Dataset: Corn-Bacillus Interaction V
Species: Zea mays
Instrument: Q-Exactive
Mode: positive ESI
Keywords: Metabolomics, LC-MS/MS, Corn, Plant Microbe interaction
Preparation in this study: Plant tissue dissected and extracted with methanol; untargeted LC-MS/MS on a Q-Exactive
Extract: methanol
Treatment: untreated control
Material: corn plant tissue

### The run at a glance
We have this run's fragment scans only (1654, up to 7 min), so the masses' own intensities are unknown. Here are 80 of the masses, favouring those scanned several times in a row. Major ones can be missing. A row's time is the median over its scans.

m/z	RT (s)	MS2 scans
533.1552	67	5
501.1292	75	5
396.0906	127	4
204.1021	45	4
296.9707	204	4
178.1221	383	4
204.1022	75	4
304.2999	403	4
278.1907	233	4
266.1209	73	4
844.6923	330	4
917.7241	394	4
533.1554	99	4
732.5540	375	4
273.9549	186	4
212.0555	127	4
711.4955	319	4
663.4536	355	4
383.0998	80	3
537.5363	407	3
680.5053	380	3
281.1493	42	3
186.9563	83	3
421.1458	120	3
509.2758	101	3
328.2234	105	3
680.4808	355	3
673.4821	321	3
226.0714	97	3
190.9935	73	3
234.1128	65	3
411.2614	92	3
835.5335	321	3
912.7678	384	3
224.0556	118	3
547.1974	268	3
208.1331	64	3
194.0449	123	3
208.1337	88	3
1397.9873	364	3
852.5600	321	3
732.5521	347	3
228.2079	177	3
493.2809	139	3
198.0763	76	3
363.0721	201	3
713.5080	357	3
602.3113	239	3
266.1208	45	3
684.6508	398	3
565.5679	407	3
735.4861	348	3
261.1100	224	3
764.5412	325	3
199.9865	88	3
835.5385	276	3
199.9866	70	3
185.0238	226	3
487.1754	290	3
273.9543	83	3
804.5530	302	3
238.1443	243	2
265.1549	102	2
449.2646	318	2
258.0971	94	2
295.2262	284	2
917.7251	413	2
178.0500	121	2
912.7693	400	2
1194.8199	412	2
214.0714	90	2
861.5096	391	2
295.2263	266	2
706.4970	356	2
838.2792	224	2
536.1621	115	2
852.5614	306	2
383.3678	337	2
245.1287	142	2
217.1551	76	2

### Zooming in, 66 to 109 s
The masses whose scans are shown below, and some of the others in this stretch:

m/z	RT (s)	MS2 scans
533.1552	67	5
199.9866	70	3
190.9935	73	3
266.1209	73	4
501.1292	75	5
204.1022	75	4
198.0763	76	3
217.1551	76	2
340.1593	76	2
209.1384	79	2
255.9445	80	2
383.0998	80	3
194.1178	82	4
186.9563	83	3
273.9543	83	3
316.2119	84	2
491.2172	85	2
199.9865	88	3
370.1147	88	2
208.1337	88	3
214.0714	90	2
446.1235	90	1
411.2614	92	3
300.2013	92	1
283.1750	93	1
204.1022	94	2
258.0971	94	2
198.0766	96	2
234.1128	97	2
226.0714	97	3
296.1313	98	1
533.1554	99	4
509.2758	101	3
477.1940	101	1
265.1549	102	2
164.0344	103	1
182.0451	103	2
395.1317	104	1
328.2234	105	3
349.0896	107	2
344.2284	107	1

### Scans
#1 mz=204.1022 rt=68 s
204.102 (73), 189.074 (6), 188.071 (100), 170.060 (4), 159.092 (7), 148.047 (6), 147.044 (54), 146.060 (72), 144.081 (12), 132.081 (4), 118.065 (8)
Composition C12H14NO2+; not identified further.
Fragment ions: 118.065 C8H8N+ | 144.081 C10H10N+ | 146.060 C9H8NO+ | 147.044 C9H7O2+ | 188.071 C11H10NO2+ | 204.102 precursor

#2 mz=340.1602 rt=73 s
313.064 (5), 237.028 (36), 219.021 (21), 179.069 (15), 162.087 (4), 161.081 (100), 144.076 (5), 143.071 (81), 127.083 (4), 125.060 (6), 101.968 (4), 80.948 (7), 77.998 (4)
Ion C13H26NO9+, likely [M+NH4]+ of C13H22O9; structure open.
Fragment ions: 125.060 C7H9O2+ | 143.071 C7H11O3+ | 161.081 C7H13O4+

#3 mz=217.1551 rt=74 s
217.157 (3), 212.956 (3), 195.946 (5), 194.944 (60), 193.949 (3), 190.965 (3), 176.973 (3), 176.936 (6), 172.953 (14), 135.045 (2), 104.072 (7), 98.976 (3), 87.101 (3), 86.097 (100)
Ion C10H21N2O3+, likely [M+H]+ of C10H20N2O3; structure open.
Fragment ions: 86.097 C5H12N+ | 104.072 C4H10NO2+ | 217.157 precursor

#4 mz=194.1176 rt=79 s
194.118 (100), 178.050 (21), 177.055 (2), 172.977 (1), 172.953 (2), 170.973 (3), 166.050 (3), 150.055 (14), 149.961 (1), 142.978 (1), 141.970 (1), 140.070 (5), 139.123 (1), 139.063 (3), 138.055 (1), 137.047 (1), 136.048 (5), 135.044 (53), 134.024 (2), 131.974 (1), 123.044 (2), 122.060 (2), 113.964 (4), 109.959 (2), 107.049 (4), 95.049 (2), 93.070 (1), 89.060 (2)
Composition C11H16NO2+; not identified further.
Fragment ions: 107.049 C7H7O+ | 135.044 C8H7O2+ | 140.070 C7H10NO2+ | 150.055 C8H8NO2+ | 194.118 precursor

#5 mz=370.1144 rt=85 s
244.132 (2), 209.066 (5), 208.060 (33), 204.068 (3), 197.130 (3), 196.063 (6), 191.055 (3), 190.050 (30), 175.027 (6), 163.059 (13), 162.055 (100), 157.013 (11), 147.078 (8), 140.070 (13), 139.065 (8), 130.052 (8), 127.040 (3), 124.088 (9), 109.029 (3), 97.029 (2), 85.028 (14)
Ion C16H20NO9+, likely [M+H]+ of C16H19NO9; structure open.
Fragment ions: 85.028 C4H5O2+ | 140.070 C7H10NO2+ | 157.013 C6H5O5+ | 162.055 C9H8NO2+ | 190.050 C10H8NO3+ | 208.060 C10H10NO4+
Chance of each structure for C16H19NO9 [M+H]+: 7-hydroxy-2-oxindole-3-acetic acid beta-glucoside, O=C(O)CC1C(=O)Nc2c(OC3OC(CO)C(O)C(O)C3O)cccc21 14% | none of these 86%

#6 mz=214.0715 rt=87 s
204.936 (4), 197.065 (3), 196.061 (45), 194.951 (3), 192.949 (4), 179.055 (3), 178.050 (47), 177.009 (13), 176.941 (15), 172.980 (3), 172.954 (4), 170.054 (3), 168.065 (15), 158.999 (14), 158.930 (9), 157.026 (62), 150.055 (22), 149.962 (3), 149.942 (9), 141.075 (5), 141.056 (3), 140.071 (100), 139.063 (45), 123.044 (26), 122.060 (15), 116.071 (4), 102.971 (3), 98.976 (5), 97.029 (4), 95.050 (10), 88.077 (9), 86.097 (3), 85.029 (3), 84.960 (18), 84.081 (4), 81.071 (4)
Ion C9H12NO5+, likely [M+H]+ of C9H11NO5; structure open.
Fragment ions: 95.050 C6H7O+ | 122.060 C7H8NO+ | 123.044 C7H7O2+ | 139.063 C7H9NO2+• | 140.071 C7H10NO2+ | 150.055 C8H8NO2+ | 168.065 C8H10NO3+ | 178.050 C9H8NO3+ | 196.061 C9H10NO4+

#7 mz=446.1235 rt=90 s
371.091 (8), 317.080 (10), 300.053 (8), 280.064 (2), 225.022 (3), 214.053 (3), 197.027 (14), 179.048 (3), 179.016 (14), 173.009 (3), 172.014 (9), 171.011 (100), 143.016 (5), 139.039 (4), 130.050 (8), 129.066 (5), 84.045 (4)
Ion C17H24N3O9S+, likely [M+H]+ of C17H23N3O9S; structure open.
Fragment ions: 84.045 C4H6NO+ | 129.066 C5H9N2O2+ | 130.050 C5H8NO3+ | 143.016 C6H7O2S+ | 171.011 C7H7O3S+ | 179.016 C9H7O2S+ | 197.027 C9H9O3S+ | 300.053 C12H14NO6S+ | 317.080 C12H17N2O6S+ | 371.091 C15H19N2O7S+
Chance of each structure for C17H23N3O9S [M+H]+: COc1cc(O)cc(SCC(NC(=O)CCC(N)C(=O)O)C(=O)NCC(=O)O)c1O 7% | Cc1c(O)cc(O)c(O)c1SCC(NC(=O)CCC(N)C(=O)O)C(=O)NCC(=O)O (in silico) 4% | Cc1cc(O)c(O)c(O)c1SCC(NC(=O)CCC(N)C(=O)O)C(=O)NCC(=O)O (in silico) 4% | Cc1c(SCC(NC(=O)CCC(N)C(=O)O)C(=O)NCC(=O)O)cc(O)c(O)c1O (in silico) 3% | none of these 82%

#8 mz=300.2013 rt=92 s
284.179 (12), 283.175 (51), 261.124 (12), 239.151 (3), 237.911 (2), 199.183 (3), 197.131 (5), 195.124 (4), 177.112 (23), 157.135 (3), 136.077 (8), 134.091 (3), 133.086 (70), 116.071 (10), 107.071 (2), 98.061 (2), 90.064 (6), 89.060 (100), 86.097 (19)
C12H26O7, seen as [M+NH4]+; assigned to Hexaethylene glycol, OCCOCCOCCOCCOCCOCCO. Likely class: Organooxygen compounds.
Fragment ions: 89.060 C4H9O2+ (*CCOCCO) | 133.086 C6H13O3+ (*CCOCCOCCO) | 195.124 C8H19O5+ (*OCCOCCOCCOCCO) | 283.175 C12H27O7+
Chance of each structure for C12H26O7 [M+NH4]+: Hexaethylene glycol, OCCOCCOCCOCCOCCOCCO 91% | none of these 9%

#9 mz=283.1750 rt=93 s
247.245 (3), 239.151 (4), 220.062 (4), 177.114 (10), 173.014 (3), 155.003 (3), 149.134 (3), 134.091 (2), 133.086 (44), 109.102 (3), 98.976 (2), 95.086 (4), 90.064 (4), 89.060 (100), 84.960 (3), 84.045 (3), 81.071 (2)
Appears at about the same time as scan 8, and together they fit one molecule, C12H26O7, as [M+NH4]+ there and [M+H]+ here. [M+H]+ of C12H26O7, probably Hexaethylene glycol, OCCOCCOCCOCCOCCOCCO.
Fragment ions: 89.060 C4H9O2+ (*CCOCCO) | 95.086 C7H11+ | 133.086 C6H13O3+ (*CCOCCOCCO)
Chance of each structure for C12H26O7 [M+H]+: Hexaethylene glycol, OCCOCCOCCOCCOCCOCCO 81% | none of these 19%

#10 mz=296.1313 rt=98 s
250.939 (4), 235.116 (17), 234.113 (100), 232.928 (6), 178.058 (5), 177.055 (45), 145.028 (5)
Ion C15H22NO3S+, likely [M]+ of C15H22NO3S; structure open.
Fragment ions: 145.028 C9H5O2+ | 177.055 C10H9O3+ | 234.113 C13H16NO3+
Chance of each structure for C15H22NO3S [M]+: COc1cc(C=CC(=O)NCCC[S+](C)C)ccc1O (in silico) 23% | none of these 77%

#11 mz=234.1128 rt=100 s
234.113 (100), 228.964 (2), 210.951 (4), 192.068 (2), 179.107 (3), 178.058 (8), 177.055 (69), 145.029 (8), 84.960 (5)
Composition C13H16NO3+; not identified further.
Fragment ions: 145.029 C9H5O2+ | 177.055 C10H9O3+ | 179.107 C11H15O2+ | 234.113 precursor

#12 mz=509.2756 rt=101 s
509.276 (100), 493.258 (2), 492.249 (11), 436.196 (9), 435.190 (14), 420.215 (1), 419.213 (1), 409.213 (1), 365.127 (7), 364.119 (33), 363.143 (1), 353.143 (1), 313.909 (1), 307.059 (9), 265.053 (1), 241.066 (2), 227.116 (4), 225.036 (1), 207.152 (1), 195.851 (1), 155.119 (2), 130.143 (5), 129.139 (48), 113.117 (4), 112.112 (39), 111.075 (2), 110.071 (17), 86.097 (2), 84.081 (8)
Ion C28H37N4O5+, likely [M+H]+ of C28H36N4O5; structure open.
Fragment ions: 84.081 C5H10N+ | 110.071 C5H8N3+ | 112.112 C7H14N+ | 129.139 C7H17N2+ | 364.119 C21H18NO5+ | 365.127 C21H19NO5+• | 435.190 C25H27N2O5+ | 492.249 C28H34N3O5+ | 509.276 precursor

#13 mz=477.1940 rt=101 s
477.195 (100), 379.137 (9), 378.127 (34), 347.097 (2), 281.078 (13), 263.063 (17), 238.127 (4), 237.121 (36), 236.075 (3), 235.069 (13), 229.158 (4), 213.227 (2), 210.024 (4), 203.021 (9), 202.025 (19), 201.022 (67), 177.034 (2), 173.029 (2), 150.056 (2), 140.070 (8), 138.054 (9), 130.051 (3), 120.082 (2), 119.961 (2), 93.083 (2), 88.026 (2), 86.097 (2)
Ion C20H30N4NaO8+, likely [M+Na]+ of C20H30N4O8; structure open. This scan alone may not settle the call.
Fragment ions: 138.054 C7H8NO2+ | 140.070 C5H8N4O+• | 210.024 C5H8NO8+ | 229.158 C16H21O+ | 237.121 C10H18N2NaO3+ | 378.127 C15H21N3NaO7+ | 477.195 precursor
Chance of each structure for C20H30N4O8 [M+Na]+: CC(C)C(NC(=O)C1CCCN1C(=O)C(CCC(=O)O)NC(=O)C1CCC(=O)N1)C(=O)O (in silico) 15% | none of these 85%

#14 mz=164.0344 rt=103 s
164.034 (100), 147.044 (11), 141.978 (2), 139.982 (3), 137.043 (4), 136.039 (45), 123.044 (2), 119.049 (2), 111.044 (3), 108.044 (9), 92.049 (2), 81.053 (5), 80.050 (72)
Composition C8H6NO3+; not identified further.
Fragment ions: 80.050 C5H6N+ | 108.044 C6H6NO+ | 136.039 C7H6NO2+ | 164.034 precursor
Chance of each structure for C8H5NO3 [M+H]+: O=c1[nH]c2ccccc2oc1=O 15% | O=C1Oc2ccccc2C1=NO (in silico) 4% | none of these 81%

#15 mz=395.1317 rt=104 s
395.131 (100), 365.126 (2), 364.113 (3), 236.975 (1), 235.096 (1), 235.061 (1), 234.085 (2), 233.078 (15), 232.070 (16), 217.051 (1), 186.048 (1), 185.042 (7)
Syringin, C17H24O9, [M+Na]+, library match (level 2). SMILES COc1cc(C=CCO)cc(OC)c1OC1OC(CO)C(O)C(O)C1O Stereochemistry is not determined.
Fragment ions: 185.042 C6H10NaO5+ | 217.051 C12H9O4+ | 232.070 C11H13NaO4+• | 233.078 C11H14NaO4+ | 234.085 C11H15NaO4+• | 364.113 C16H21NaO8+• | 395.131 precursor

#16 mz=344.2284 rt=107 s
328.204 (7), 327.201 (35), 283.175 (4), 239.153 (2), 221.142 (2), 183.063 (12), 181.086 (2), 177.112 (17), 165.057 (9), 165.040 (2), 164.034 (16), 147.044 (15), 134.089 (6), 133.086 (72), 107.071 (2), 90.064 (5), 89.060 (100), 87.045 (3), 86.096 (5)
C14H30O8, seen as [M+NH4]+; assigned to heptaethylene glycol, OCCOCCOCCOCCOCCOCCOCCO. Likely class: Organooxygen compounds.
Fragment ions: 89.060 C4H9O2+ (*CCOCCO) | 133.086 C6H13O3+ (*CCOCCOCCO) | 147.044 C9H7O2+ | 177.112 C8H17O4+ (*CCOCCOCCOCCO) | 327.201 C14H31O8+
Chance of each structure for C14H30O8 [M+NH4]+: heptaethylene glycol, OCCOCCOCCOCCOCCOCCOCCO 94% | none of these 6%

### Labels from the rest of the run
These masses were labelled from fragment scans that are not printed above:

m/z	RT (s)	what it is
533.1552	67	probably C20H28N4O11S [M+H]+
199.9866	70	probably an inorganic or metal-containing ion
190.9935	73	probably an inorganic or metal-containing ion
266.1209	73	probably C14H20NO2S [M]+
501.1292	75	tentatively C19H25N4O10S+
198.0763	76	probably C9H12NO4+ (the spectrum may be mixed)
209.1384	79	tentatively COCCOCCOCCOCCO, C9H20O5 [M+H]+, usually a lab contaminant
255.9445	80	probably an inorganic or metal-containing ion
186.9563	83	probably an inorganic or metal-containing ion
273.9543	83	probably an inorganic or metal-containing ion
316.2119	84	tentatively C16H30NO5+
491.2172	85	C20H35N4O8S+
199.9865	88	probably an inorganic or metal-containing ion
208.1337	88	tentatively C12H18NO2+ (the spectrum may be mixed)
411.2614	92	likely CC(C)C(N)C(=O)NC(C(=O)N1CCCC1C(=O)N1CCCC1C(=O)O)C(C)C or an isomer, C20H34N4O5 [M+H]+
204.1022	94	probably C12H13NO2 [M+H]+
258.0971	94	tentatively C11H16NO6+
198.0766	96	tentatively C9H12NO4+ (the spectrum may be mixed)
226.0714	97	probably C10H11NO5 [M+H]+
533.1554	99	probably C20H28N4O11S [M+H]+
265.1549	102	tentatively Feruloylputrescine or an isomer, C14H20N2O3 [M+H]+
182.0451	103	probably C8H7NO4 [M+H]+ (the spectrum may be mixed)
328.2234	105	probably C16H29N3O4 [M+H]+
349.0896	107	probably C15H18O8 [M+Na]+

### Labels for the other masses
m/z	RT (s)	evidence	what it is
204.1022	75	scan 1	C12H14NO2+
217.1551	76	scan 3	probably C10H20N2O3 [M+H]+
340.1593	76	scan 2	probably C13H22O9 [M+NH4]+
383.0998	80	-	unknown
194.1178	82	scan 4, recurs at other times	C11H16NO2+ (perhaps background, or a peak's tail)
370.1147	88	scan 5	probably C16H19NO9 [M+H]+
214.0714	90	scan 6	probably C9H11NO5 [M+H]+
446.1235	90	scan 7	probably C17H23N3O9S [M+H]+
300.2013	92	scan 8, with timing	probably [M+NH4]+ of the molecule that gives 283.1750 (likely Hexaethylene glycol), usually a lab contaminant
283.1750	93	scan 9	likely Hexaethylene glycol, C12H26O7 [M+H]+, usually a lab contaminant
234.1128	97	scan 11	C13H16NO3+
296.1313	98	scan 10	probably C15H22NO3S [M]+
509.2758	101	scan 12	probably C28H36N4O5 [M+H]+
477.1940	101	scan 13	probably C20H30N4O8 [M+Na]+
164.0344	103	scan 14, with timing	probably [M+H-H2O]+ of the molecule that gives 182.0451 (C8H7NO4)
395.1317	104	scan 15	putatively Syringin or an isomer, C17H24O9 [M+Na]+
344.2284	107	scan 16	heptaethylene glycol, C14H30O8 [M+NH4]+, usually a lab contaminant

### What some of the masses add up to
- At 93 s, 2 masses probably come from one molecule, likely Hexaethylene glycol (C12H26O7), usually a lab contaminant: 283.1750 [M+H]+ and 300.2013 [M+NH4]+.
- At 103 s, 2 masses probably come from one molecule, C8H7NO4: 182.0451 [M+H]+ and 164.0344 [M+H-H2O]+.